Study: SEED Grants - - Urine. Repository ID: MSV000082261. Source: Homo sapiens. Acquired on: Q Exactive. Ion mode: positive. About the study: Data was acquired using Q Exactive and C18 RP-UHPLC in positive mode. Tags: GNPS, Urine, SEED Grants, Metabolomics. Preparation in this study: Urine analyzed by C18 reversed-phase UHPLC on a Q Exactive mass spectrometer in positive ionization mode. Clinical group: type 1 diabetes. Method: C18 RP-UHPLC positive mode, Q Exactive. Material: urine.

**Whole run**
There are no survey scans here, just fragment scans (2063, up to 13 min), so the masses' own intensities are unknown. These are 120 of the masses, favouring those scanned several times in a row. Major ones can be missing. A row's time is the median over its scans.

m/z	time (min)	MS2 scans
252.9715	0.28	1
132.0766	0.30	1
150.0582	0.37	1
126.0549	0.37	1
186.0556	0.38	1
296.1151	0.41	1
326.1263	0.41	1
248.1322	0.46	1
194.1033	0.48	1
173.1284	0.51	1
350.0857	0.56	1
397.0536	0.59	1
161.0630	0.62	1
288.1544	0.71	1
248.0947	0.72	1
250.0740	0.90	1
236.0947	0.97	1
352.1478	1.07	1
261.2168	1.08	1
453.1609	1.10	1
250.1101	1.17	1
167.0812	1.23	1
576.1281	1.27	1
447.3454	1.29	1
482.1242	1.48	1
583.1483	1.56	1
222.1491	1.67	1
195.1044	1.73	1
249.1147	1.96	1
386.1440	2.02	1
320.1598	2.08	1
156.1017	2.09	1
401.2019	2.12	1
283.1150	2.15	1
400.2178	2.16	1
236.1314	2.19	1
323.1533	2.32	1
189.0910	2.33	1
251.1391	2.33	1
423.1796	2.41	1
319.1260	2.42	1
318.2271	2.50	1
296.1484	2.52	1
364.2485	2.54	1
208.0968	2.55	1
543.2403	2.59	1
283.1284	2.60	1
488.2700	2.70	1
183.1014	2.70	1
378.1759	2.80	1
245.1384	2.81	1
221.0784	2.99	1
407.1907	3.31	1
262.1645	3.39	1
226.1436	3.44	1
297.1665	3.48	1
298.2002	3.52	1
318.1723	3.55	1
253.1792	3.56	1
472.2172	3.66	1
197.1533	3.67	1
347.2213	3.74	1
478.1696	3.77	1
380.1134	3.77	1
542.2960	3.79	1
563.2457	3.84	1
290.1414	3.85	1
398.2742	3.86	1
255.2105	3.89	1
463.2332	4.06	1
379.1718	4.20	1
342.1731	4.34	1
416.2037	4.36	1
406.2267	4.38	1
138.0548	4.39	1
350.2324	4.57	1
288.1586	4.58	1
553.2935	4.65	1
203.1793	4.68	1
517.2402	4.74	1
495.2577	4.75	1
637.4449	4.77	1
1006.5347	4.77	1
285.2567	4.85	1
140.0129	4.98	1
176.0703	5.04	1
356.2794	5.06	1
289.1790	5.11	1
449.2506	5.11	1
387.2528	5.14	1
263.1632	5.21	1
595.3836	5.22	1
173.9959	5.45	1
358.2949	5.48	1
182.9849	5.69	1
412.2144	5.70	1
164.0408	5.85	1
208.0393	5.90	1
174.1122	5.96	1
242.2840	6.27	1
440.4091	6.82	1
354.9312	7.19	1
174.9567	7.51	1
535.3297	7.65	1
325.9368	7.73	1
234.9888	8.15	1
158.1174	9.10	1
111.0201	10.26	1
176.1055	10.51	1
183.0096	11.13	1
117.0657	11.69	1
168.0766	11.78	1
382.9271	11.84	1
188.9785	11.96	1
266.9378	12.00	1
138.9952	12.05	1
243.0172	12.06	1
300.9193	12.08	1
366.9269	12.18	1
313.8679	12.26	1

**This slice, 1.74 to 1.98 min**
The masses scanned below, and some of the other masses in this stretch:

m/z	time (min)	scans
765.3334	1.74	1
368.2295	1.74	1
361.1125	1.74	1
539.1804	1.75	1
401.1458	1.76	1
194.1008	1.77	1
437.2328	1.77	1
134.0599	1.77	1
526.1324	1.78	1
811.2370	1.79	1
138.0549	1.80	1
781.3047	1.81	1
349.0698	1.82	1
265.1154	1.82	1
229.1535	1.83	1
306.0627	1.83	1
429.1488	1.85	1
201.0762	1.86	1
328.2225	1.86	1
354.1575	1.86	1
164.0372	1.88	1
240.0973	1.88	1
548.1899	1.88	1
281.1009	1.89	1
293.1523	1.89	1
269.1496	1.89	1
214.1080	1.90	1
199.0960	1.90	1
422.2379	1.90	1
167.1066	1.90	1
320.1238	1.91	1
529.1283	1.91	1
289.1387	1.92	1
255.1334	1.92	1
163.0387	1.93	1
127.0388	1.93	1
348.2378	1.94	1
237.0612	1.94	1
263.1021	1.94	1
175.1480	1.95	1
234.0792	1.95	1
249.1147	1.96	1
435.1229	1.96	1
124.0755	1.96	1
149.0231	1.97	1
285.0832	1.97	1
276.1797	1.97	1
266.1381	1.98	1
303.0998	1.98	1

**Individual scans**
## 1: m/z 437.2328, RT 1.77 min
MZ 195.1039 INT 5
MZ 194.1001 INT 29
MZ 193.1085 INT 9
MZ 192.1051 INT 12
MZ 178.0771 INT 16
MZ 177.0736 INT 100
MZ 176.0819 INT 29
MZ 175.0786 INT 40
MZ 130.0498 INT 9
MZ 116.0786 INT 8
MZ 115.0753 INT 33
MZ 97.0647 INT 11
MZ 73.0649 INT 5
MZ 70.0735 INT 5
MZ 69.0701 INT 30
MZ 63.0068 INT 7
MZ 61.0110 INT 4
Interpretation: Fragments with one fitting formula: 130.0498 C5H8NO3+, 115.0753 C6H11O2+, 97.0647 C6H9O+, 73.0649 C4H9O+, 69.0701 C5H9+.

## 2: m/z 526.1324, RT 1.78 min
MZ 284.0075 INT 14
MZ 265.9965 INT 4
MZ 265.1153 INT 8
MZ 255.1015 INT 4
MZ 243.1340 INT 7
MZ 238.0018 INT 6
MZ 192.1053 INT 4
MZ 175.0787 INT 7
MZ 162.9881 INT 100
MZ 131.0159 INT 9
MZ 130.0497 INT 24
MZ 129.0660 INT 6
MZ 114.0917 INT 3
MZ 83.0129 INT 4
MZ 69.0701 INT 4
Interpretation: Fragments with one fitting formula: 130.0497 C5H8NO3+, 129.0660 C5H9N2O2+.

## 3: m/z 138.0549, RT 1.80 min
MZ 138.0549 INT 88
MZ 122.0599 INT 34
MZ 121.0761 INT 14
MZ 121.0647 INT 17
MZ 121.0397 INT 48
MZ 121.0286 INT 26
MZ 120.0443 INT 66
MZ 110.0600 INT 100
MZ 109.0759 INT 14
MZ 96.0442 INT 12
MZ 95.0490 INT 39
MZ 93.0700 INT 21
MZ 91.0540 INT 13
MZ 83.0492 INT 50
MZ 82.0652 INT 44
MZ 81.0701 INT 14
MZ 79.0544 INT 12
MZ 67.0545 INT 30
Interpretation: Ion formula C7H8NO2+; adduct and structure open. (p = 0.98).
Peak formulas, by exact mass:
- m/z 138.0549 C7H8NO2+ (precursor)
- m/z 121.0286 C7H5O2+ (NH3 lost)
- m/z 120.0443 C7H6NO+ (H2O lost)
- m/z 110.0600 C6H8NO+ (CO lost)
- m/z 96.0442 C5H6NO+ (C2H2O lost)
- m/z 95.0490 C6H7O+ (HNCO lost)
- m/z 83.0492 C5H7O+ (C2HNO lost)
- m/z 82.0652 C5H8N+ (C2O2 lost)
- m/z 79.0544 C6H7+ (CHNO2 lost)
- m/z 67.0545 C5H7+ (C2HNO2 lost)

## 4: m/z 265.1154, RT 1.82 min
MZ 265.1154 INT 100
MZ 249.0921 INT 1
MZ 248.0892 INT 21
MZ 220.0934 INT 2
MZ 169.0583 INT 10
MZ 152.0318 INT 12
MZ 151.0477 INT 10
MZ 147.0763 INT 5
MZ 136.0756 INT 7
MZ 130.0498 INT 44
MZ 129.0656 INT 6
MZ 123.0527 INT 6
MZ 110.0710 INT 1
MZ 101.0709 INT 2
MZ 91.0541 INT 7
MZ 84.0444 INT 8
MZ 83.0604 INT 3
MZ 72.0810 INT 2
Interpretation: Likely formula C11H18N2O4 ([M+Na]+, ion C11H18N2NaO4+). (p = 1.00).
Peak formulas, by exact mass:
- m/z 265.1154 C11H18N2NaO4+ (precursor)
- m/z 248.0892 C11H15NNaO4+ (NH3 lost)
- m/z 220.0934 C10H15NNaO3+ (CH3NO lost)
- m/z 169.0583 C5H10N2NaO3+ (C6H8O lost)
- m/z 152.0318 C5H7NNaO3+ (C6H11NO lost)
- m/z 151.0477 C5H8N2NaO2+ (C6H10O2 lost)
- m/z 147.0763 C5H11N2O3+ (C6H7NaO lost)
- m/z 136.0756 C8H10NO+ (C3H8NNaO3 lost)
- m/z 130.0498 C5H8NO3+ (C6H10NNaO lost)
- m/z 129.0656 C5H9N2O2+ (C6H9NaO2 lost)
- m/z 123.0527 C4H8N2NaO+ (C7H10O3 lost)
- m/z 101.0709 C4H9N2O+ (C7H9NaO3 lost)
- m/z 91.0541 C7H7+ (C4H11N2NaO4 lost)
- m/z 84.0444 C4H6NO+ (C7H12NNaO3 lost)
- m/z 83.0604 C4H7N2+ (C7H11NaO4 lost)
- m/z 72.0810 C4H10N+ (C7H8NNaO4 lost)
Candidates for C11H18N2O4 [M+Na]+, with the chance of each:
- 5-amino-2-(hex-2-enoylamino)-5-oxopentanoic acid, CCCC=CC(=O)NC(CCC(N)=O)C(=O)O (in silico): 0.11
- other: 0.89

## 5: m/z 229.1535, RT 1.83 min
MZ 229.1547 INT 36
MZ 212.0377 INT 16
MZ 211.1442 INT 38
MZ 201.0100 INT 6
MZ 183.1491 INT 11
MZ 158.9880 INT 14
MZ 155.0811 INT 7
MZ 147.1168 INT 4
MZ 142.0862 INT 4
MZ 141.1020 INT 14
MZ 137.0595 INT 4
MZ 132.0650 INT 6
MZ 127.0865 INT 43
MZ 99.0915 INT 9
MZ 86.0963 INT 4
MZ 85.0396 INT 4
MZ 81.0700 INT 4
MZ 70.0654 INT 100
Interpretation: Likely formula C11H20N2O3 ([M+H]+, ion C11H21N2O3+). (p = 0.95). Likely class: Carboxylic acids and derivatives.
Peak formulas, by exact mass:
- m/z 229.1547 C11H21N2O3+ (precursor)
- m/z 211.1442 C11H19N2O2+ (H2O lost)
- m/z 183.1491 C10H19N2O+ (CH2O2 lost)
- m/z 155.0811 C7H11N2O2+ (C4H10O lost)
- m/z 142.0862 C7H12NO2+ (C4H9NO lost)
- m/z 141.1020 C7H13N2O+ (C4H8O2 lost)
- m/z 132.0650 C5H10NO3+ (C6H11N lost)
- m/z 127.0865 C6H11N2O+ (C5H10O2 lost)
- m/z 99.0915 C5H11N2+ (C6H10O3 lost)
- m/z 86.0963 C5H12N+ (C6H9NO3 lost)
- m/z 70.0654 C4H8N+ (C7H13NO3 lost)

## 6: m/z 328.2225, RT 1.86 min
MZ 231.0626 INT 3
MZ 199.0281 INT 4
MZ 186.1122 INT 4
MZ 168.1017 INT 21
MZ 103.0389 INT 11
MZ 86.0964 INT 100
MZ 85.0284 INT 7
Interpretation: Likely formula C16H29N3O4 ([M+H]+, ion C16H30N3O4+). (p = 0.71).
Peak formulas, by exact mass:
- m/z 186.1122 C9H16NO3+ (C7H14N2O lost)
- m/z 168.1017 C9H14NO2+ (C7H16N2O2 lost)
- m/z 103.0389 C4H7O3+
- m/z 86.0964 C5H12N+
- m/z 85.0284 C4H5O2+

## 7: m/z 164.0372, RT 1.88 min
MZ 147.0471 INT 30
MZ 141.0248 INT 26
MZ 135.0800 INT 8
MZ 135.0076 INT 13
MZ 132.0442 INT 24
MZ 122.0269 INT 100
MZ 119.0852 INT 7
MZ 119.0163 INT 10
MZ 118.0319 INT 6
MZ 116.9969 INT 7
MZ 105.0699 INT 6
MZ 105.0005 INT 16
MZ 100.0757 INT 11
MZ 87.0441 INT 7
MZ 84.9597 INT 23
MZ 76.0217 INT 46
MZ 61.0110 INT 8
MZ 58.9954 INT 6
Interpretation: Likely formula C5H9NO3S ([M+H]+, ion C5H10NO3S+). (p = 0.96).
Peak formulas, by exact mass:
- m/z 122.0269 C3H8NO2S+ (C2H2O lost)
- m/z 119.0163 C4H7O2S+ (CH3NO lost)
- m/z 118.0319 C4H8NOS+ (CH2O2 lost)
- m/z 105.0005 C3H5O2S+ (C2H5NO lost)
- m/z 100.0757 C5H10NO+ (O2S lost)
- m/z 87.0441 C4H7O2+ (CH3NOS lost)
- m/z 76.0217 C2H6NS+ (C3H4O3 lost)
- m/z 61.0110 C2H5S+ (C3H5NO3 lost)
- m/z 58.9954 C2H3S+ (C3H7NO3 lost)
Candidates for C5H9NO3S [M+H]+, with the chance of each:
- N-acetyl-l-cysteine, CC(=O)NC(CS)C(=O)O: 0.22
- S-Acetyl-Cysteine, CC(=O)SCC(N)C(=O)O: 0.07
- other: 0.71

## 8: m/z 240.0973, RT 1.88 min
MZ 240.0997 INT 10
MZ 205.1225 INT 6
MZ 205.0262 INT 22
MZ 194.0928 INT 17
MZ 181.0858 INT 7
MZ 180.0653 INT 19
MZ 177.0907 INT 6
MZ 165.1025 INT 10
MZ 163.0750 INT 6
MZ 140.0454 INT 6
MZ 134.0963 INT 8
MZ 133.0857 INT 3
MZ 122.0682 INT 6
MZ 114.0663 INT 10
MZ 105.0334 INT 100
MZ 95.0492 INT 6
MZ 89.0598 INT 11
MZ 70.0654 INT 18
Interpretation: Ion formula C10H14N3O4+; adduct and structure open. (p = 0.99).
Peak formulas, by exact mass:
- m/z 240.0997 C10H14N3O4+ (precursor)
- m/z 194.0928 C9H12N3O2+ (CH2O2 lost)
- m/z 180.0653 C9H10NO3+ (CH4N2O lost)
- m/z 165.1025 C9H13N2O+ (CHNO3 lost)
- m/z 140.0454 C5H6N3O2+ (C5H8O2 lost)
- m/z 134.0963 C9H12N+ (CH2N2O4 lost)
- m/z 114.0663 C4H8N3O+ (C6H6O3 lost)
- m/z 105.0334 C7H5O+ (C3H9N3O3 lost)
- m/z 95.0492 C6H7O+ (C4H7N3O3 lost)
- m/z 89.0598 C4H9O2+ (C6H5N3O2 lost)
- m/z 70.0654 C4H8N+ (C6H6N2O4 lost)

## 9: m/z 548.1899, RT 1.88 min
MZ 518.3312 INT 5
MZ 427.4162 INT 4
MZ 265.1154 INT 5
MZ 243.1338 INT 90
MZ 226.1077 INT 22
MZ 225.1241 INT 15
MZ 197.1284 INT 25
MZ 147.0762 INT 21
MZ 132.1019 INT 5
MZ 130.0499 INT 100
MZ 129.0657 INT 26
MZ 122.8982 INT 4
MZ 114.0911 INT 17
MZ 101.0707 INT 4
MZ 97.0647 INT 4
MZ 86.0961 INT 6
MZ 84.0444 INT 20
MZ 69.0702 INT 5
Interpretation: Fragments with one fitting formula: 147.0762 C5H11N2O3+, 130.0499 C5H8NO3+, 129.0657 C5H9N2O2+, 114.0911 C6H12NO+, 86.0961 C5H12N+, 84.0444 C4H6NO+, 69.0702 C5H9+. Often a marker: 84.0444 (glutamate or glutamine fragment); isomers are possible.

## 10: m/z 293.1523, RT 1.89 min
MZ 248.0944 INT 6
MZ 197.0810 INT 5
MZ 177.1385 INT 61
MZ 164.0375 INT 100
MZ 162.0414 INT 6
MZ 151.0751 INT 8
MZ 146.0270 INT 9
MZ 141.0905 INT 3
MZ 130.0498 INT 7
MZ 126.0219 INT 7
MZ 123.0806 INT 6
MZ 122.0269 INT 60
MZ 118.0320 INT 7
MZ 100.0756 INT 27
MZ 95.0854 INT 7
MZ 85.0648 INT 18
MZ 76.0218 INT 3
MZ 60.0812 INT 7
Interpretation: Best ion formula, uncertain: C12H25N2O4S+. (p = 0.60). Likely class: Carboxylic acids and derivatives.
Peak formulas, by exact mass:
- m/z 248.0944 C10H18NO4S+ (C2H7N lost)
- m/z 177.1385 C11H17N2+
- m/z 164.0375 C5H10NO3S+ (C7H15NO lost)
- m/z 151.0751 C9H11O2+
- m/z 146.0270 C5H8NO2S+ (C7H17NO2 lost)
- m/z 130.0498 C5H8NO3+ (C7H17NOS lost)
- m/z 126.0219 C2H8NO3S+ (C10H17NO lost)
- m/z 123.0806 C8H11O+
- m/z 122.0269 C3H8NO2S+ (C9H17NO2 lost)
- m/z 118.0320 C4H8NOS+ (C8H17NO3 lost)
- m/z 100.0756 C5H10NO+ (C7H15NO3S lost)
- m/z 95.0854 C7H11+ (C5H14N2O4S lost)
- m/z 85.0648 C5H9O+
- m/z 60.0812 C3H10N+

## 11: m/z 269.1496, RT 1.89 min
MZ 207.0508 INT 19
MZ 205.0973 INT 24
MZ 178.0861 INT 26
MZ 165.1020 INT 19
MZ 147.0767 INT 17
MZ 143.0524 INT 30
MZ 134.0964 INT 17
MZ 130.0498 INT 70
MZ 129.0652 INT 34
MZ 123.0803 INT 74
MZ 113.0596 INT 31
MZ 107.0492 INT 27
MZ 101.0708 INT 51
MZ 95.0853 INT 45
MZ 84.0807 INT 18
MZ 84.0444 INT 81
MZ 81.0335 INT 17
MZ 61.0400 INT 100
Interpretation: Likely formula C13H20N2O4 ([M+H]+, ion C13H21N2O4+). (p = 0.97). Likely class: Carboxylic acids and derivatives.
Peak formulas, by exact mass:
- m/z 205.0973 C11H13N2O2+
- m/z 178.0861 C10H12NO2+ (C3H9NO2 lost)
- m/z 165.1020 C9H13N2O+ (C4H8O3 lost)
- m/z 147.0767 C5H11N2O3+ (C8H10O lost)
- m/z 134.0964 C9H12N+ (C4H9NO4 lost)
- m/z 130.0498 C5H8NO3+ (C8H13NO lost)
- m/z 129.0652 C5H9N2O2+ (C8H12O2 lost)
- m/z 123.0803 C8H11O+ (C5H10N2O3 lost)
- m/z 113.0596 C6H9O2+ (C7H12N2O2 lost)
- m/z 107.0492 C7H7O+ (C6H14N2O3 lost)
- m/z 101.0708 C4H9N2O+ (C9H12O3 lost)
- m/z 95.0853 C7H11+ (C6H10N2O4 lost)
- m/z 84.0807 C5H10N+ (C8H11NO4 lost)
- m/z 84.0444 C4H6NO+ (C9H15NO3 lost)
- m/z 81.0335 C5H5O+ (C8H16N2O3 lost)

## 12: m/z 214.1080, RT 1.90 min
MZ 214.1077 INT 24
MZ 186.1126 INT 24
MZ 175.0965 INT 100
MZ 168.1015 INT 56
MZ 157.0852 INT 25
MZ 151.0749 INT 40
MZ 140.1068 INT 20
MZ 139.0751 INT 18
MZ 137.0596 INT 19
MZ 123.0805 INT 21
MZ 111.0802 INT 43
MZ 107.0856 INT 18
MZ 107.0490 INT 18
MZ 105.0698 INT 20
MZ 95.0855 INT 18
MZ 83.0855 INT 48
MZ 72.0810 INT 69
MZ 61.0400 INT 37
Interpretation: Ion formula C10H16NO4+; adduct and structure open. (p = 1.00).
Peak formulas, by exact mass:
- m/z 214.1077 C10H16NO4+ (precursor)
- m/z 186.1126 C9H16NO3+ (CO lost)
- m/z 175.0965 C8H15O4+ (C2HN lost)
- m/z 168.1015 C9H14NO2+ (CH2O2 lost)
- m/z 157.0852 C8H13O3+ (C2H3NO lost)
- m/z 151.0749 C9H11O2+ (CH5NO2 lost)
- m/z 140.1068 C8H14NO+ (C2H2O3 lost)
- m/z 139.0751 C8H11O2+ (C2H5NO2 lost)
- m/z 137.0596 C8H9O2+ (C2H7NO2 lost)
- m/z 123.0805 C8H11O+ (C2H5NO3 lost)
- m/z 111.0802 C7H11O+ (C3H5NO3 lost)
- m/z 107.0856 C8H11+ (C2H5NO4 lost)
- m/z 107.0490 C7H7O+ (C3H9NO3 lost)
- m/z 105.0698 C8H9+ (C2H7NO4 lost)
- m/z 95.0855 C7H11+ (C3H5NO4 lost)
- m/z 83.0855 C6H11+ (C4H5NO4 lost)
- m/z 72.0810 C4H10N+ (C6H6O4 lost)

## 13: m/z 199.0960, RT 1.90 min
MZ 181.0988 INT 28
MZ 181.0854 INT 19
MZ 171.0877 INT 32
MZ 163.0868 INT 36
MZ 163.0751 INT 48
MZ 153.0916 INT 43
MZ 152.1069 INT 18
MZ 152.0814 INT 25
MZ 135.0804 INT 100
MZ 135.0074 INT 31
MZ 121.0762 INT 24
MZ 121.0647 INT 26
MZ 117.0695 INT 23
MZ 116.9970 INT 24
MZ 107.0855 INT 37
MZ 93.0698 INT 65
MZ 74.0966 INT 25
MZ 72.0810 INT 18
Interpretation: Likely formula C10H14O4 ([M+H]+, ion C10H15O4+). (p = 0.87).
Peak formulas, by exact mass:
- m/z 181.0854 C10H13O3+ (H2O lost)
- m/z 163.0751 C10H11O2+ (2 H2O lost)
- m/z 153.0916 C9H13O2+ (CH2O2 lost)
- m/z 135.0804 C9H11O+ (CH2O2 + H2O lost)
- m/z 121.0647 C8H9O+ (C2H6O3 lost)
- m/z 117.0695 C9H9+
- m/z 107.0855 C8H11+ (C2H4O4 lost)
- m/z 93.0698 C7H9+ (C3H6O4 lost)

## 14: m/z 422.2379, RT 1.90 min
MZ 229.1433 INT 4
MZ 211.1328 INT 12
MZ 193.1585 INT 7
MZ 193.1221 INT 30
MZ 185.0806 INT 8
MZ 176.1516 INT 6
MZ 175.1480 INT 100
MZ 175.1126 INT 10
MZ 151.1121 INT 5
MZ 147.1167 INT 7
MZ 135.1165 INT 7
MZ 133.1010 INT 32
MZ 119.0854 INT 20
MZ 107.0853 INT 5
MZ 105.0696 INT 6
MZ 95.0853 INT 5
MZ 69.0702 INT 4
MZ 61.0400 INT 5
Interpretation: Likely formula C19H32O9 ([M+NH4]+, ion C19H36NO9+). (p = 0.80).
Peak formulas, by exact mass:
- m/z 229.1433 C12H21O4+ (C7H15NO5 lost)
- m/z 211.1328 C12H19O3+
- m/z 193.1585 C13H21O+
- m/z 193.1221 C12H17O2+
- m/z 185.0806 C9H13O4+
- m/z 175.1480 C13H19+
- m/z 175.1126 C12H15O+
- m/z 151.1121 C10H15O+
- m/z 147.1167 C11H15+
- m/z 135.1165 C10H15+
- m/z 133.1010 C10H13+
- m/z 119.0854 C9H11+
- m/z 107.0853 C8H11+
- m/z 105.0696 C8H9+
- m/z 95.0853 C7H11+
- m/z 69.0702 C5H9+

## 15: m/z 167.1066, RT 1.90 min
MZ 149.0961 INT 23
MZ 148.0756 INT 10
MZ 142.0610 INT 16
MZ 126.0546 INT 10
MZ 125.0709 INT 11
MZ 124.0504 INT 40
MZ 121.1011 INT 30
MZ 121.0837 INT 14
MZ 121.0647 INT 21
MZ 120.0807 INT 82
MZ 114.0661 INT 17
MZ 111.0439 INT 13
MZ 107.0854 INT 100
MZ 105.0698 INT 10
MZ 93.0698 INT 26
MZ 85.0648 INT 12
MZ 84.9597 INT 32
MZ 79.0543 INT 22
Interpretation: Mass differences fit H2O to 149.0961, CH2O2 to 121.1011, C2H6O to 121.0647, C2H4O2 to 107.0854. Fragments with one fitting formula: 149.0961 C10H13O+, 125.0709 C6H9N2O+, 124.0504 C5H6N3O+, 121.1011 C9H13+, 121.0647 C8H9O+, 120.0807 C8H10N+, 114.0661 C4H8N3O+, 111.0439 C6H7O2+, 107.0854 C8H11+, 105.0698 C8H9+, 93.0698 C7H9+, 85.0648 C5H9O+, 79.0543 C6H7+. Often a marker: 120.0807 (phenylalanine immonium); isomers are possible.

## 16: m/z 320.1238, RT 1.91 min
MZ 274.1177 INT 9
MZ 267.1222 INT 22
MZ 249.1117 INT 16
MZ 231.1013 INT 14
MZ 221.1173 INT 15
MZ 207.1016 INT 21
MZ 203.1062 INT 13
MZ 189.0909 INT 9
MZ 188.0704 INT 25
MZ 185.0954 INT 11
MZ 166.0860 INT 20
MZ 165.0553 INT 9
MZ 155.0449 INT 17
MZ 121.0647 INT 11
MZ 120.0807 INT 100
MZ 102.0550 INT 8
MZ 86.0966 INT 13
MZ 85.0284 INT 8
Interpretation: Tentatively aspartyltryptophan, NC(CC(=O)O)C(=O)NC(Cc1c[nH]c2ccccc12)C(=O)O or a related isomer (C15H17N3O5, [M+H]+). (p = 0.50). Likely class: Carboxylic acids and derivatives.
Peak formulas, by exact mass:
- m/z 274.1177 C14H16N3O3+ (CH2O2 lost)
- m/z 267.1222 C12H17N3O4+•
- m/z 249.1117 C14H17O4+ (CHN3O lost)
- m/z 231.1013 C14H15O3+ (CH3N3O2 lost)
- m/z 221.1173 C13H17O3+ (C2HN3O2 lost)
- m/z 207.1016 C12H15O3+ (C3H3N3O2 lost)
- m/z 203.1062 C13H15O2+ (C2H3N3O3 lost)
- m/z 189.0909 C12H13O2+ (C3H5N3O3 lost)
- m/z 188.0704 C11H10NO2+ (C4H8N2O3 lost)
- m/z 185.0954 C13H13O+ (C2H5N3O4 lost)
- m/z 166.0860 C9H12NO2+ (C6H6N2O3 lost)
- m/z 165.0553 C9H9O3+ (C6H9N3O2 lost)
- m/z 155.0449 C6H7N2O3+ (C9H11NO2 lost)
- m/z 121.0647 C8H9O+ (C7H9N3O4 lost)
- m/z 120.0807 C8H10N+
- m/z 102.0550 C4H8NO2+
- m/z 86.0966 C5H12N+
- m/z 85.0284 C4H5O2+
Candidates for C15H17N3O5 [M+H]+, with the chance of each:
- aspartyltryptophan, NC(CC(=O)O)C(=O)NC(Cc1c[nH]c2ccccc12)C(=O)O: 0.19
- other: 0.81

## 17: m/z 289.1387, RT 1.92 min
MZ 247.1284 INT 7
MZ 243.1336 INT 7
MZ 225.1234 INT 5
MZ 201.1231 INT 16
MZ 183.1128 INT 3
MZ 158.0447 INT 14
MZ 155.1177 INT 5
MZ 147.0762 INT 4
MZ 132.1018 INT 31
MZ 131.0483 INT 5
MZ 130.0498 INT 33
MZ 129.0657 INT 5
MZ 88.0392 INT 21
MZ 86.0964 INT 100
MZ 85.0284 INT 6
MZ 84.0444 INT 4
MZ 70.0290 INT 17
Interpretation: Likely formula C12H20N2O6 ([M+H]+, ion C12H21N2O6+). (p = 0.99).
Peak formulas, by exact mass:
- m/z 247.1284 C10H19N2O5+ (C2H2O lost)
- m/z 243.1336 C11H19N2O4+ (CH2O2 lost)
- m/z 225.1234 C11H17N2O3+ (CH2O2 + H2O lost)
- m/z 201.1231 C9H17N2O3+ (C3H4O3 lost)
- m/z 158.0447 C6H8NO4+ (C6H13NO2 lost)
- m/z 155.1177 C8H15N2O+ (C4H6O5 lost)
- m/z 147.0762 C5H11N2O3+ (C7H10O3 lost)
- m/z 132.1018 C6H14NO2+ (C6H7NO4 lost)
- m/z 131.0483 C9H7O+
- m/z 130.0498 C5H8NO3+ (C7H13NO3 lost)
- m/z 129.0657 C5H9N2O2+ (C7H12O4 lost)
- m/z 88.0392 C3H6NO2+
- m/z 86.0964 C5H12N+
- m/z 85.0284 C4H5O2+
- m/z 84.0444 C4H6NO+
- m/z 70.0290 C3H4NO+

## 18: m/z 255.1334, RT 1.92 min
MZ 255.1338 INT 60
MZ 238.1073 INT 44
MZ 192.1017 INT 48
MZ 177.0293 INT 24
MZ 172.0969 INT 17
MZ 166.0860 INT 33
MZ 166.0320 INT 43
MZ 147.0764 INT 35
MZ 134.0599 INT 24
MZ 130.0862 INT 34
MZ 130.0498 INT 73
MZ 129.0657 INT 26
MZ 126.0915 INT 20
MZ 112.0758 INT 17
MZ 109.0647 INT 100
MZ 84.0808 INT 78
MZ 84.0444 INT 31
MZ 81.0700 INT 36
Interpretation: Likely formula C12H18N2O4 ([M+H]+, ion C12H19N2O4+). (p = 0.97).
Peak formulas, by exact mass:
- m/z 255.1338 C12H19N2O4+ (precursor)
- m/z 238.1073 C12H16NO4+ (NH3 lost)
- m/z 192.1017 C11H14NO2+ (CH5NO2 lost)
- m/z 172.0969 C8H14NO3+ (C4H5NO lost)
- m/z 166.0860 C9H12NO2+ (C3H7NO2 lost)
- m/z 147.0764 C5H11N2O3+ (C7H8O lost)
- m/z 134.0599 C8H8NO+ (C4H11NO3 lost)
- m/z 130.0862 C6H12NO2+ (C6H7NO2 lost)
- m/z 130.0498 C5H8NO3+ (C7H11NO lost)
- m/z 129.0657 C5H9N2O2+ (C7H10O2 lost)
- m/z 126.0915 C7H12NO+ (C5H7NO3 lost)
- m/z 112.0758 C6H10NO+ (C6H9NO3 lost)
- m/z 109.0647 C7H9O+ (C5H10N2O3 lost)
- m/z 84.0808 C5H10N+ (C7H9NO4 lost)
- m/z 84.0444 C4H6NO+ (C8H13NO3 lost)
- m/z 81.0700 C6H9+ (C6H10N2O4 lost)

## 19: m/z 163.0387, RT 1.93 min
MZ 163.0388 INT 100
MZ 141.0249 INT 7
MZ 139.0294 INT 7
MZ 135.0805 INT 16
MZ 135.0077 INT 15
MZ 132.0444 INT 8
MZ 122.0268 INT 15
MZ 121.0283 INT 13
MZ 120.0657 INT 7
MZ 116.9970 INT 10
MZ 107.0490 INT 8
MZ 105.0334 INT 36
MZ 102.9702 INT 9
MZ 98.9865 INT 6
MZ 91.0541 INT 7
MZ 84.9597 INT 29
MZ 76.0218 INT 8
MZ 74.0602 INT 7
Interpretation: Best ion formula, uncertain: C9H7O3+.

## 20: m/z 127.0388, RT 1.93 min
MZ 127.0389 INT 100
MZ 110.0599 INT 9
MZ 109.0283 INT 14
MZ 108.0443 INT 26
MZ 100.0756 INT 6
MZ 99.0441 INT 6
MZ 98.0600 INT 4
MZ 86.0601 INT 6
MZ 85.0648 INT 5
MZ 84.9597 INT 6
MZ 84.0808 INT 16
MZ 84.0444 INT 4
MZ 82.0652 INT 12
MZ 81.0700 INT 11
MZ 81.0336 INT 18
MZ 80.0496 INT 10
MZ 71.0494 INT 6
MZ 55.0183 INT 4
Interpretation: Mass differences fit H2O to 109.0283, CO to 99.0441, CH2O2 to 81.0336. Fragments with one fitting formula: 109.0283 C6H5O2+, 99.0441 C5H7O2+, 81.0336 C5H5O+, 71.0494 C4H7O+, 55.0183 C3H3O+.

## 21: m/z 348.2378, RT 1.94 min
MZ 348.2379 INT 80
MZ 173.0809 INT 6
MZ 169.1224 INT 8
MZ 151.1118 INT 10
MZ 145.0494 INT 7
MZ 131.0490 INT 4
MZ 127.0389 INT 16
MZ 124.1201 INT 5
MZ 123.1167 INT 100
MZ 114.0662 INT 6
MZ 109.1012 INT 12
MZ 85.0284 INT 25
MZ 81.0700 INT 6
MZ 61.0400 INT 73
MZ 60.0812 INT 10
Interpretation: Best ion formula, uncertain: C17H34NO6+. Another ion of the same compound would help confirm this. (p = 0.76).
Peak formulas, by exact mass:
- m/z 348.2379 C17H34NO6+ (precursor)
- m/z 173.0809 C8H13O4+ (C9H21NO2 lost)
- m/z 169.1224 C10H17O2+ (C7H17NO4 lost)
- m/z 151.1118 C10H15O+
- m/z 145.0494 C6H9O4+
- m/z 127.0389 C6H7O3+
- m/z 123.1167 C9H15+
- m/z 109.1012 C8H13+
- m/z 85.0284 C4H5O2+
- m/z 81.0700 C6H9+
- m/z 60.0812 C3H10N+

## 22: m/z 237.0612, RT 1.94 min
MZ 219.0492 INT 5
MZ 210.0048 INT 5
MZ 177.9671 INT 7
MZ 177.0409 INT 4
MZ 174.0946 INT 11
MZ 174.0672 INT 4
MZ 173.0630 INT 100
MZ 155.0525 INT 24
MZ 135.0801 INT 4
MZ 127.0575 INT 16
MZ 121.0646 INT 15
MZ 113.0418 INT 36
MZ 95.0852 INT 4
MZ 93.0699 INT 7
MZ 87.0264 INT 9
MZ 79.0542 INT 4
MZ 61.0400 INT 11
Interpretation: Ranked ion formulas (unconfirmed): C9H17O3S2+ 0.79. Top candidate: [M+H]+ of C9H16O3S2. Under C9H17O3S2+: assigned ions: 173.0630 C8H13O2S+, 155.0525 C8H11OS+, 127.0575 C7H11S+, 121.0646 C8H9O+, 113.0418 C6H9S+, 95.0852 C7H11+, 93.0699 C7H9+, 87.0264 C4H7S+.

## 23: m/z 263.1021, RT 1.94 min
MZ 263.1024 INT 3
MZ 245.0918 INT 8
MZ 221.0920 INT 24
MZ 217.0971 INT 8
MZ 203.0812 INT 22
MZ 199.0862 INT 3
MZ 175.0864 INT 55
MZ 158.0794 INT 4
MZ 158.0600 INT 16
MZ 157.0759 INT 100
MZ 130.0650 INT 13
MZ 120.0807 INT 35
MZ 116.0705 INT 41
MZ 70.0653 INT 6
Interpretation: Likely formula C13H14N2O4 ([M+H]+, ion C13H15N2O4+). (p = 0.99).
Peak formulas, by exact mass:
- m/z 263.1024 C13H15N2O4+ (precursor)
- m/z 245.0918 C13H13N2O3+ (H2O lost)
- m/z 221.0920 C11H13N2O3+ (C2H2O lost)
- m/z 217.0971 C12H13N2O2+ (CH2O2 lost)
- m/z 203.0812 C11H11N2O2+ (C2H4O2 lost)
- m/z 175.0864 C10H11N2O+ (C3H4O3 lost)
- m/z 158.0600 C10H8NO+ (C3H7NO3 lost)
- m/z 157.0759 C10H9N2+ (C3H6O4 lost)
- m/z 130.0650 C9H8N+ (C4H7NO4 lost)
- m/z 120.0807 C8H10N+ (C5H5NO4 lost)
- m/z 116.0705 C5H10NO2+ (C8H5NO2 lost)
- m/z 70.0653 C4H8N+ (C9H7NO4 lost)
Candidates for C13H14N2O4 [M+H]+, with the chance of each:
- CC(=O)N1C(C(=O)O)CC2(O)c3ccccc3NC12: 0.40
- 2-acetamido-3-(2-oxo-1,3-dihydroindol-3-yl)propanoic acid, CC(=O)NC(CC1C(=O)Nc2ccccc21)C(=O)O: 0.16
- other: 0.44

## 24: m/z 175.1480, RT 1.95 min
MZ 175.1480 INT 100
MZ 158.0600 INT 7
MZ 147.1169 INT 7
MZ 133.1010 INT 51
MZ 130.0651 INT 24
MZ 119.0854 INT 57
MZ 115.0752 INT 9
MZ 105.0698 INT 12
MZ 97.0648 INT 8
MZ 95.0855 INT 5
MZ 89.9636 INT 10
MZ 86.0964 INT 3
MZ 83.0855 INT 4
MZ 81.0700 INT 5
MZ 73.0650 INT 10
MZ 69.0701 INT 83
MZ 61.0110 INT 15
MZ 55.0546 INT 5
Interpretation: Ion formula C13H19+; adduct and structure open. (p = 0.98).
Peak formulas, by exact mass:
- m/z 175.1480 C13H19+ (precursor)
- m/z 147.1169 C11H15+ (C2H4 lost)
- m/z 133.1010 C10H13+ (C3H6 lost)
- m/z 119.0854 C9H11+ (C4H8 lost)
- m/z 105.0698 C8H9+ (C5H10 lost)
- m/z 95.0855 C7H11+ (C6H8 lost)
- m/z 83.0855 C6H11+ (C7H8 lost)
- m/z 81.0700 C6H9+ (C7H10 lost)
- m/z 69.0701 C5H9+ (C8H10 lost)
- m/z 55.0546 C4H7+ (C9H12 lost)

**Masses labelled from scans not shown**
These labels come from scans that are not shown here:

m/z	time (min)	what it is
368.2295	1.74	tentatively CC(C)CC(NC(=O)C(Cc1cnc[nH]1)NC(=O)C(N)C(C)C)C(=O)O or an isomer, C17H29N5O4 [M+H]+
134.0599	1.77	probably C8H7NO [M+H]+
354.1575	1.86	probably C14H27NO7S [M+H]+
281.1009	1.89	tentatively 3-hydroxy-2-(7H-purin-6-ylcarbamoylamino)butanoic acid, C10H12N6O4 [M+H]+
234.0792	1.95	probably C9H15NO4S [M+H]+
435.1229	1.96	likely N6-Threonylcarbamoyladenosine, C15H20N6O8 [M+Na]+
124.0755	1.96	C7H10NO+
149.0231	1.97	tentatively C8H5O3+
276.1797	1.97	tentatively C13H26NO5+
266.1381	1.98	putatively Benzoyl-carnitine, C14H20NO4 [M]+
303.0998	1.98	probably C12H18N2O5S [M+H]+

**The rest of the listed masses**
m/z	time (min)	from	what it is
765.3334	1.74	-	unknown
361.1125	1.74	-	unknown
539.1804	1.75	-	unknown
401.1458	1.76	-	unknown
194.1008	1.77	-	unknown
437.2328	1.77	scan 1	unknown
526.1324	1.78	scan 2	unknown
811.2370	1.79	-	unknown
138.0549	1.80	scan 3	C7H8NO2+
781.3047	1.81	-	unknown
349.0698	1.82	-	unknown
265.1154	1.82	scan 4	probably C11H18N2O4 [M+Na]+
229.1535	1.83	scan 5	probably C11H20N2O3 [M+H]+
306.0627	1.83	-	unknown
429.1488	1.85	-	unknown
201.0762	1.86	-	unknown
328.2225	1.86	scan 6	probably C16H29N3O4 [M+H]+
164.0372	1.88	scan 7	probably C5H9NO3S [M+H]+
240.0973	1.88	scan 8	C10H14N3O4+
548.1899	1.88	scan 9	unknown
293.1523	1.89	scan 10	tentatively C12H25N2O4S+
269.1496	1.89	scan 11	probably C13H20N2O4 [M+H]+
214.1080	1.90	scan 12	C10H16NO4+
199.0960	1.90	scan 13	probably C10H14O4 [M+H]+
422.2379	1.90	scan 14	probably C19H32O9 [M+NH4]+
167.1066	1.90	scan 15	unknown
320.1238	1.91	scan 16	tentatively aspartyltryptophan or an isomer, C15H17N3O5 [M+H]+
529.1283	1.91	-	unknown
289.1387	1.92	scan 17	probably C12H20N2O6 [M+H]+
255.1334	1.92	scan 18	probably C12H18N2O4 [M+H]+
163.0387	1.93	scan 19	tentatively C9H7O3+
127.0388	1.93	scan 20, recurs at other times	unknown (perhaps background, or a peak's tail)
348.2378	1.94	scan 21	tentatively C17H34NO6+
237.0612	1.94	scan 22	unknown
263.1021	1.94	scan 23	probably C13H14N2O4 [M+H]+
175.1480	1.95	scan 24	C13H19+
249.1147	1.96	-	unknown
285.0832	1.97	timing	probably [M+Na]+ of the molecule that gives 263.1021 (C13H14N2O4)

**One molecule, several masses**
- At 1.94 min, 2 masses probably come from one molecule, C13H14N2O4: 263.1021 [M+H]+ and 285.0832 [M+Na]+.